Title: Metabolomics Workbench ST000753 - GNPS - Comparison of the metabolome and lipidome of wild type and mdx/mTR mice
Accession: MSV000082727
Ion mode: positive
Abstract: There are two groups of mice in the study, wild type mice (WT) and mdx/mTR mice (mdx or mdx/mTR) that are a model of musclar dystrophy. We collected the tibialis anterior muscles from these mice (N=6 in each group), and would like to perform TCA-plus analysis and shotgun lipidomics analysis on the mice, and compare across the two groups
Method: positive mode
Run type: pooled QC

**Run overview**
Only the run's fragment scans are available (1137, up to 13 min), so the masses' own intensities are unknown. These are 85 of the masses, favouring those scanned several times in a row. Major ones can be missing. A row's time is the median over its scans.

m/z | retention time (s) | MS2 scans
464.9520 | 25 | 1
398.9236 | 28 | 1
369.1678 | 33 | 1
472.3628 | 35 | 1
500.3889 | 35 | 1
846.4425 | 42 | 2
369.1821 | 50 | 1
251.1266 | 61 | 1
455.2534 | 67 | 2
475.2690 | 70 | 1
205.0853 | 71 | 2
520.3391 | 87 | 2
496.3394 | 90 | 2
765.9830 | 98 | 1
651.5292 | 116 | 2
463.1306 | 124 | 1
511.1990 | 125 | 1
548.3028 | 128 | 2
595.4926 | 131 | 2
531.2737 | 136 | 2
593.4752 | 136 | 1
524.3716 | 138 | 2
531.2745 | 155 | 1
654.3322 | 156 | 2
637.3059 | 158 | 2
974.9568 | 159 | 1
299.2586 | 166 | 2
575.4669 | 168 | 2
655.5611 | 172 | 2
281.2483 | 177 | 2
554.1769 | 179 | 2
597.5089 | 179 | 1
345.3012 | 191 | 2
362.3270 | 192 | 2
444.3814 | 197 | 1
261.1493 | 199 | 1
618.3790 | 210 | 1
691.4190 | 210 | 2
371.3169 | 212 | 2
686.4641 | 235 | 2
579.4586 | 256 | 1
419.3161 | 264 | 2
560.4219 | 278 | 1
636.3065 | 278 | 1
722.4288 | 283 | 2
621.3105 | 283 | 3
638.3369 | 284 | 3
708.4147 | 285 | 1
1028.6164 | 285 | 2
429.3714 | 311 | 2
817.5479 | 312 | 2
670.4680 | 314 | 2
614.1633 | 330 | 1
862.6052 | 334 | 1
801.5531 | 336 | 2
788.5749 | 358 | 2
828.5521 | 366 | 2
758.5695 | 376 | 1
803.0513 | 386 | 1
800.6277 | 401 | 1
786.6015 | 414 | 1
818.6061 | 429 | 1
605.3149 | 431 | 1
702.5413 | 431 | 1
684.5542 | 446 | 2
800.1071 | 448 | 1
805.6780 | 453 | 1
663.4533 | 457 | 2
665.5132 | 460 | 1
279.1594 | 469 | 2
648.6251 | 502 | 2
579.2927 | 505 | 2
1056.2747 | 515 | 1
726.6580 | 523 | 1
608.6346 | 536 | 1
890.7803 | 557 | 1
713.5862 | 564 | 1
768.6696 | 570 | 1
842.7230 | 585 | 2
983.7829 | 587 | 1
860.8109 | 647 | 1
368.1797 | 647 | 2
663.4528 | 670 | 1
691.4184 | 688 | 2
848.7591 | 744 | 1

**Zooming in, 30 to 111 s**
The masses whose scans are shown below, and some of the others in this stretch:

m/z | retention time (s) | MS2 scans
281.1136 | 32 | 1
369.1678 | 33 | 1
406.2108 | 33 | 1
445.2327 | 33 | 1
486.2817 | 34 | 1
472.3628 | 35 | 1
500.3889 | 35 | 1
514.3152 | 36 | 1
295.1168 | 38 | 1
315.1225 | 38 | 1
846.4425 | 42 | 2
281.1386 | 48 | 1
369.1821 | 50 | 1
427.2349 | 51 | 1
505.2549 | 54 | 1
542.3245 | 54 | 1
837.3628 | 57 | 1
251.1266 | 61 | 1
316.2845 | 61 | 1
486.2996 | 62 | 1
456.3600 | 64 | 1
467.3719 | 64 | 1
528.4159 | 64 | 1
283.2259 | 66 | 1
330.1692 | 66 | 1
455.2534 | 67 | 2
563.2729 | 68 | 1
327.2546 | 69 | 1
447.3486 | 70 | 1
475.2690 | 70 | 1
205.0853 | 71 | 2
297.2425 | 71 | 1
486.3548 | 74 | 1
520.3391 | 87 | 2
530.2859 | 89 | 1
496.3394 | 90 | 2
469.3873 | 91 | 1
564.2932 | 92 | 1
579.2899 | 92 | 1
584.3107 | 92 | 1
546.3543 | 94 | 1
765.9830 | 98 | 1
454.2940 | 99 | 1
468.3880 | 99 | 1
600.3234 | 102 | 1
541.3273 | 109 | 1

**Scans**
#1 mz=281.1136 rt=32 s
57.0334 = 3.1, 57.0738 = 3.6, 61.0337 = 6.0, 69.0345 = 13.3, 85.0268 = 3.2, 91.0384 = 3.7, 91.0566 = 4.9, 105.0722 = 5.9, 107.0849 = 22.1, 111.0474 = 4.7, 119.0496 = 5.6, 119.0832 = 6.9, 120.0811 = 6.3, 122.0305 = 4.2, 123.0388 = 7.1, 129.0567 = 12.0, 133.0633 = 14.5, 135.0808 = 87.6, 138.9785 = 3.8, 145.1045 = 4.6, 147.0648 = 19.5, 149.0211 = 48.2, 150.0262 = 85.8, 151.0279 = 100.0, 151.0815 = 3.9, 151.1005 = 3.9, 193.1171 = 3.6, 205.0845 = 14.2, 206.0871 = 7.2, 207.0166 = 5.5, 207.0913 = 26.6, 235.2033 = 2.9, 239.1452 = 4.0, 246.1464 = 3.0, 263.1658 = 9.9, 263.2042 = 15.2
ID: Tentative composition C13H17N2O5+. This spectrum alone may not be enough to confirm it. Confidence 0.62.
Peak formulas, by exact mass: 69.0345 = C4H5O+ | 107.0849 = C8H11+ (C5H6N2O5 lost) | 119.0496 = C8H7O+ (C5H10N2O4 lost) | 120.0811 = C8H10N+ (C5H7NO5 lost) | 129.0567 = C9H7N+• | 135.0808 = C9H11O+ (C4H6N2O4 lost) | 147.0648 = C6H11O4+ (C7H6N2O lost)
Candidates for C13H16N2O5 [M+H]+, with the chance of each: H-phe-asp-oh, NC(Cc1ccccc1)C(=O)NC(CC(=O)O)C(=O)O: 0.40 | other: 0.60

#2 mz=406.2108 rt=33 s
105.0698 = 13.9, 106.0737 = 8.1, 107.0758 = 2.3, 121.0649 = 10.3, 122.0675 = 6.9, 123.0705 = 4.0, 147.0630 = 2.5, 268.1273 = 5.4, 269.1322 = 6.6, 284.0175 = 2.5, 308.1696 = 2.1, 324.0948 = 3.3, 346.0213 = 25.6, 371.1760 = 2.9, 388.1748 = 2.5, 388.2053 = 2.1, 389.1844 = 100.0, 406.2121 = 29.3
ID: Neutral losses: NH3 to 389.1844. By mass alone: 105.0698 C8H9+. Formula: undetermined. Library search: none.

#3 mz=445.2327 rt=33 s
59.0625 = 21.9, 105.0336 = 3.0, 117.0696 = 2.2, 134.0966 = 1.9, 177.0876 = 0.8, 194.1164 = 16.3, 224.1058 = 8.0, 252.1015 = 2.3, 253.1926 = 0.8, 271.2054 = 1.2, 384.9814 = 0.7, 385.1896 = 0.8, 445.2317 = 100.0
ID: Ion formula C24H33N2O6+; adduct and structure open. This ion alone may not settle the call.

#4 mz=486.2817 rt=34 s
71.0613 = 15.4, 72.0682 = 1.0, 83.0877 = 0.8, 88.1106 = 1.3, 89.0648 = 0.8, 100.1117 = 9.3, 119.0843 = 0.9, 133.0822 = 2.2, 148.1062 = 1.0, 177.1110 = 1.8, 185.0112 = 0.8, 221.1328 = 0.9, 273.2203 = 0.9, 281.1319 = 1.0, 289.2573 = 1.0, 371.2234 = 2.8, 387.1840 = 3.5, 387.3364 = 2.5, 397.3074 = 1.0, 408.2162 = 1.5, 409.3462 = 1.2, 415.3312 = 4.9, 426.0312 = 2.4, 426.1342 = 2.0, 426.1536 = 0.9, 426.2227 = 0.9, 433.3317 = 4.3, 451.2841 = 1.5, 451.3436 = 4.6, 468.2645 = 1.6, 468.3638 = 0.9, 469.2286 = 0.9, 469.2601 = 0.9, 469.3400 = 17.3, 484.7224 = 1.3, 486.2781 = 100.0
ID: By mass alone: 100.1117 C6H14N+, 71.0613 C3H7N2+. Formula: undetermined. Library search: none.

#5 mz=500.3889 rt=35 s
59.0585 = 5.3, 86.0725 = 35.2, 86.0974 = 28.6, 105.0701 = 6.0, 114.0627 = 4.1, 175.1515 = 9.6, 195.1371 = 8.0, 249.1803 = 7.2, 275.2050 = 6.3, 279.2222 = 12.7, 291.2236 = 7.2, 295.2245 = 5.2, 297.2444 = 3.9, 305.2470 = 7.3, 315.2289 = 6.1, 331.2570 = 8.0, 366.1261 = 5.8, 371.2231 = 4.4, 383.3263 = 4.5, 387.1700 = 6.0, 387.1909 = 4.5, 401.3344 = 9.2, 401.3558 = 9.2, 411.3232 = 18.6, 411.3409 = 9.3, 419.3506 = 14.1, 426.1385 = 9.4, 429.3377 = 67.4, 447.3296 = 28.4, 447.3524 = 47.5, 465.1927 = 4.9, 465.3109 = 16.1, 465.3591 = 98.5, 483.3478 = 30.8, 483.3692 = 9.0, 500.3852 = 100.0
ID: By mass alone: 105.0701 C8H9+, 86.0974 C5H12N+. Commonly read as 86.0974 (leucine or isoleucine immonium), though other structures fit. Formula: undetermined. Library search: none.

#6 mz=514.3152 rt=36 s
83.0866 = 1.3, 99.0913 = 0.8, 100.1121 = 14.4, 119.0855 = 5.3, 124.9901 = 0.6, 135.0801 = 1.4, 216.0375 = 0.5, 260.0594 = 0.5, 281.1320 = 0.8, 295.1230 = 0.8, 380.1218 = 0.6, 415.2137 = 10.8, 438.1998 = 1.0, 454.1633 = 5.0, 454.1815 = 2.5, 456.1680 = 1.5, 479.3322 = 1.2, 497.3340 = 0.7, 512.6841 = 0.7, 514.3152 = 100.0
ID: By mass alone: 119.0855 C9H11+, 100.1121 C6H14N+, 99.0913 C5H11N2+. Formula: undetermined. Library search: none.

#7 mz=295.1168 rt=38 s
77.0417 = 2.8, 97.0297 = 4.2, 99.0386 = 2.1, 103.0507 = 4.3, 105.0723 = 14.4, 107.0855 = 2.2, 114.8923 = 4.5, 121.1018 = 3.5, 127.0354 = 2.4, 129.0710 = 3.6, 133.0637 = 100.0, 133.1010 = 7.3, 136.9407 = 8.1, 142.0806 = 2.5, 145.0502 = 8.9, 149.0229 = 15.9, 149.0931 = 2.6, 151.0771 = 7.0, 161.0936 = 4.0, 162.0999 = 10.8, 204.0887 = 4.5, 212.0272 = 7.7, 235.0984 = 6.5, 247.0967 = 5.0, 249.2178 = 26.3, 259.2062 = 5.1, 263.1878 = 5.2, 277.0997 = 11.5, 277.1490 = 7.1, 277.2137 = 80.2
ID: Neutral losses: C6H10O5 to 133.0637. By mass alone: 133.1010 C10H13+. Formula: undetermined. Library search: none.

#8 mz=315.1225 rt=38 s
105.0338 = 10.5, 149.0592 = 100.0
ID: Likely Diethylene glycol dibenzoate, O=C(OCCOCCOC(=O)c1ccccc1)c1ccccc1 (C18H18O5, [M+H]+). Confidence 0.89. Class: Benzene and substituted derivatives.
Peak formulas, by exact mass: 105.0338 = C7H5O+ benzoyl | 149.0592 = C9H9O2+ (piece *CCOC(=O)c1ccccc1)
Candidates for C18H18O5 [M+H]+, with the chance of each: Diethylene glycol dibenzoate, O=C(OCCOCCOC(=O)c1ccccc1)c1ccccc1: 0.89 | other: 0.11

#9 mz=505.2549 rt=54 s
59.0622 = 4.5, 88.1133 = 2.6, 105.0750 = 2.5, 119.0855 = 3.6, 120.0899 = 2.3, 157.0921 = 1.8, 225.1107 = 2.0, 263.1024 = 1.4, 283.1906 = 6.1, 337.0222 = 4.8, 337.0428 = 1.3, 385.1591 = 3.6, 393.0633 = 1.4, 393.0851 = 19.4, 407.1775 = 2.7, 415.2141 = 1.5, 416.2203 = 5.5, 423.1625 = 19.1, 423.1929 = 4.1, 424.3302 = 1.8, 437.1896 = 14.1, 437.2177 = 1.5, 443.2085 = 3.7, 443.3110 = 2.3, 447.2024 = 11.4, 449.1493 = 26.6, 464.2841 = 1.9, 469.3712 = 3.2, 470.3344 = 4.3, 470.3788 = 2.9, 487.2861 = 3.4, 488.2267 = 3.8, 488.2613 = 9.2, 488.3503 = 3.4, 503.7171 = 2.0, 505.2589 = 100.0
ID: Neutral losses: NH3 to 488.2267. By mass alone: 119.0855 C9H11+. Formula: undetermined. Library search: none.

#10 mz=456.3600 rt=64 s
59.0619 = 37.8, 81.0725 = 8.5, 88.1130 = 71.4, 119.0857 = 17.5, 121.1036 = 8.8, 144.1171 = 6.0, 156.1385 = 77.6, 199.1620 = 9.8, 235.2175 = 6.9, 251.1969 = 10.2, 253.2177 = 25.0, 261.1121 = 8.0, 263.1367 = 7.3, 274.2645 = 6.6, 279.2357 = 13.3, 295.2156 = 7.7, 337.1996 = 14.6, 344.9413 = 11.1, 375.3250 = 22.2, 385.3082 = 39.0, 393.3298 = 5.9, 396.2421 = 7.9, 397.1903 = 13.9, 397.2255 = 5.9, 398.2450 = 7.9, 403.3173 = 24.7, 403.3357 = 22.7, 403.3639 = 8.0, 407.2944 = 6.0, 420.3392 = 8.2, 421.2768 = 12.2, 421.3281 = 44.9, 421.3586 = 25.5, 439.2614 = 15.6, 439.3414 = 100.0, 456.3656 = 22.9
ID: By mass alone: 119.0857 C9H11+, 88.1130 C5H14N+. Formula: undetermined. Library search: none.

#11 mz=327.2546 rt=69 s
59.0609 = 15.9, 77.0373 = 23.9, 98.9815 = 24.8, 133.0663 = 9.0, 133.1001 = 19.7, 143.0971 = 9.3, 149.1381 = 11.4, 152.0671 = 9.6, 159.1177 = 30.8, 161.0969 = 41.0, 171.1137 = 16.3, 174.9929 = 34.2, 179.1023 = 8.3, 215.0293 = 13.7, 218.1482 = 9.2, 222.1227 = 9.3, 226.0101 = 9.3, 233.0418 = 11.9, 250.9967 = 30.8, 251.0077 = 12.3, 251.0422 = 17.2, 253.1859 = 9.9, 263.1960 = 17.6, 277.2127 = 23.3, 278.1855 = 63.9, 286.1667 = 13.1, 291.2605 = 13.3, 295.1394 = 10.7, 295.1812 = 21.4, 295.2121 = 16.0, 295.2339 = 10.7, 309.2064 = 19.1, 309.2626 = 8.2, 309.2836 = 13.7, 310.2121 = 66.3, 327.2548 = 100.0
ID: Tentative composition C19H35O4+. This spectrum alone may not be enough to confirm it.

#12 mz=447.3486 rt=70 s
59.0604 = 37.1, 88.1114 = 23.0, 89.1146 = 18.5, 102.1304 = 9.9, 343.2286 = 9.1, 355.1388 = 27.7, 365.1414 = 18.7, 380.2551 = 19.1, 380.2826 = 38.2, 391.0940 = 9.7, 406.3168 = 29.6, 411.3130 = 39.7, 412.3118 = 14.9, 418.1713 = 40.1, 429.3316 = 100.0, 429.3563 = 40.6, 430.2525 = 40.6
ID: Neutral losses: H2O + NH3 to 412.3118. By mass alone: 88.1114 C5H14N+, 59.0604 C2H7N2+. Formula: undetermined. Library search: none.

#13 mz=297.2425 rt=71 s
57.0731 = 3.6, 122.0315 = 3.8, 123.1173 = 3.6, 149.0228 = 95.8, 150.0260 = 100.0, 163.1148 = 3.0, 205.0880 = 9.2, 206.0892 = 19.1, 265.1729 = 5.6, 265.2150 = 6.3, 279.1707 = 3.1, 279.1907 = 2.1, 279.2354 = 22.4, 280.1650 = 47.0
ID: Tentative composition C18H33O3+. This spectrum alone may not be enough to confirm it.

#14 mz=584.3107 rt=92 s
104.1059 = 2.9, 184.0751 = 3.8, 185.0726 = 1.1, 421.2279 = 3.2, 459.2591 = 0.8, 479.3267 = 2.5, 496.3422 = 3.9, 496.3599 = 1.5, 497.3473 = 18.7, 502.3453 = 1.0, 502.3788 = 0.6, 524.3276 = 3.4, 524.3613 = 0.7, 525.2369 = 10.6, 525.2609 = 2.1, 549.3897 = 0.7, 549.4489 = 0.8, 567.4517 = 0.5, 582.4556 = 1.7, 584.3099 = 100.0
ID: Tentative composition C28H52KNO7P+. Confidence 0.90. Class: Glycerophospholipids. This ion alone may not settle the call.
Peak formulas, by exact mass: 184.0751 = C12H10NO+ | 421.2279 = C22H39KO3P+ (C6H13NO4 lost) | 479.3267 = C28H48O4P+ | 525.2369 = C25H43KO7P+ (C3H9N lost) | 525.2609 = C25H45KNO6P+• | 584.3099 = C28H52KNO7P+ precursor

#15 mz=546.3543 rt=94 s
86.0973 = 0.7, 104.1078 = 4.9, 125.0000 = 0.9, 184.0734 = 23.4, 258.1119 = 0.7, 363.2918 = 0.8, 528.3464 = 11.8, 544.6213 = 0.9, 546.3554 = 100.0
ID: Lipid: LPC 20:3 (C28H52NO7P, [M+H]+).
Peak formulas, by exact mass: 104.1078 = C5H14NO+ | 184.0734 = C5H15NO4P+ | 528.3464 = C28H51NO6P+ (H2O lost) | 546.3554 = C28H53NO7P+ precursor

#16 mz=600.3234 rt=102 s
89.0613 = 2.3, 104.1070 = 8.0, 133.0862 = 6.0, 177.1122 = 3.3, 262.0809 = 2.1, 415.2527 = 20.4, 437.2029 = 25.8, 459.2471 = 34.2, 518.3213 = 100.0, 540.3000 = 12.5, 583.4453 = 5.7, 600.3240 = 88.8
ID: Neutral losses: C2H4O2 to 540.3000. By mass alone: 133.0862 C6H13O3+, 104.1070 C5H14NO+. Formula: undetermined. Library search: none.

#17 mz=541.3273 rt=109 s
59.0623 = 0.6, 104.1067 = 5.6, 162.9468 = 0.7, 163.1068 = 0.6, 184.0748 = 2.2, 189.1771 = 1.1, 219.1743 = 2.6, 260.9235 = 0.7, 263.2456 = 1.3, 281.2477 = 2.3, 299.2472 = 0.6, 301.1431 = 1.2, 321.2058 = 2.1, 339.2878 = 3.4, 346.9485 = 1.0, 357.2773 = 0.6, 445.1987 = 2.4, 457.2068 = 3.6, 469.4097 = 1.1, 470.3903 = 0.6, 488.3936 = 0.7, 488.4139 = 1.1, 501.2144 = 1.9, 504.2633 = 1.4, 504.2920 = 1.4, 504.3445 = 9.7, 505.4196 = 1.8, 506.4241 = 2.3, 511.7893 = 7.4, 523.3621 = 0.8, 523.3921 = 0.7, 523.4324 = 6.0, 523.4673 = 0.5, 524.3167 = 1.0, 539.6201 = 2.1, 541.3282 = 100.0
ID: By mass alone: 163.1068 C6H15N2O3+, 104.1067 C5H14NO+. Commonly read as 104.1067 (choline), though other structures fit. Formula: undetermined. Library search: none.

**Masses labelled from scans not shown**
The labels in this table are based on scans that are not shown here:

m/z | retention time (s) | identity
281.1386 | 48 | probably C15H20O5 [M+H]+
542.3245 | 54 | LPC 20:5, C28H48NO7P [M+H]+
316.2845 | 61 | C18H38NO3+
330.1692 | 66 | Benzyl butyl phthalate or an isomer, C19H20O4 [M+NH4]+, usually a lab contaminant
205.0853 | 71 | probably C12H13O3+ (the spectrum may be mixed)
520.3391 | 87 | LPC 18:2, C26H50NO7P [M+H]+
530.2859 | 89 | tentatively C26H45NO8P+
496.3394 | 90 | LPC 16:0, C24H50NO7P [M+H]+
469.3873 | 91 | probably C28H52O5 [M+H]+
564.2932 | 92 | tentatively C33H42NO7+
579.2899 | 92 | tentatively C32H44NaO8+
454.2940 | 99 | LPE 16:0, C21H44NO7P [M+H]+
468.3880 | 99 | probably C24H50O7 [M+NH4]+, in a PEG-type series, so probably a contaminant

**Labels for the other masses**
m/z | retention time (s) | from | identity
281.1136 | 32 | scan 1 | tentatively C13H17N2O5+
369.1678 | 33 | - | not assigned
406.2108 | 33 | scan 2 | not assigned
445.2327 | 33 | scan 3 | probably C24H33N2O6+
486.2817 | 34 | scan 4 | not assigned
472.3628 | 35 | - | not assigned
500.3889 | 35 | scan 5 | not assigned
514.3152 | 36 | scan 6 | not assigned
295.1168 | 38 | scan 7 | not assigned
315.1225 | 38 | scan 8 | likely Diethylene glycol dibenzoate, C18H18O5 [M+H]+, usually a lab contaminant
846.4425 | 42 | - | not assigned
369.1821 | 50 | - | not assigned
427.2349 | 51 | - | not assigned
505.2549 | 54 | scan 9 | not assigned
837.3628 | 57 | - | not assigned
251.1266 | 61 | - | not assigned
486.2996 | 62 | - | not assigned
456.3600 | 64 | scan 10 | not assigned
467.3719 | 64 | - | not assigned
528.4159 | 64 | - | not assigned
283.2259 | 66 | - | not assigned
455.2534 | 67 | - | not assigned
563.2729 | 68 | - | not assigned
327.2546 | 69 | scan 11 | tentatively C19H35O4+
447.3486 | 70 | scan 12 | not assigned
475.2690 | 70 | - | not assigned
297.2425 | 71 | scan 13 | tentatively C18H33O3+
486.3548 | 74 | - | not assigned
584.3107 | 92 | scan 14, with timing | probably [M+K]+ of the molecule that gives 546.3543 (LPC 20:3)
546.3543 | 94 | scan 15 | LPC 20:3, C28H52NO7P [M+H]+
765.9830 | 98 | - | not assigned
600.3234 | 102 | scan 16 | not assigned
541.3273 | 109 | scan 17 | not assigned

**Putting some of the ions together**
- At 94 s, 2 masses probably come from one molecule, LPC 20:3 (C28H52NO7P): 546.3543 [M+H]+ and 584.3107 [M+K]+.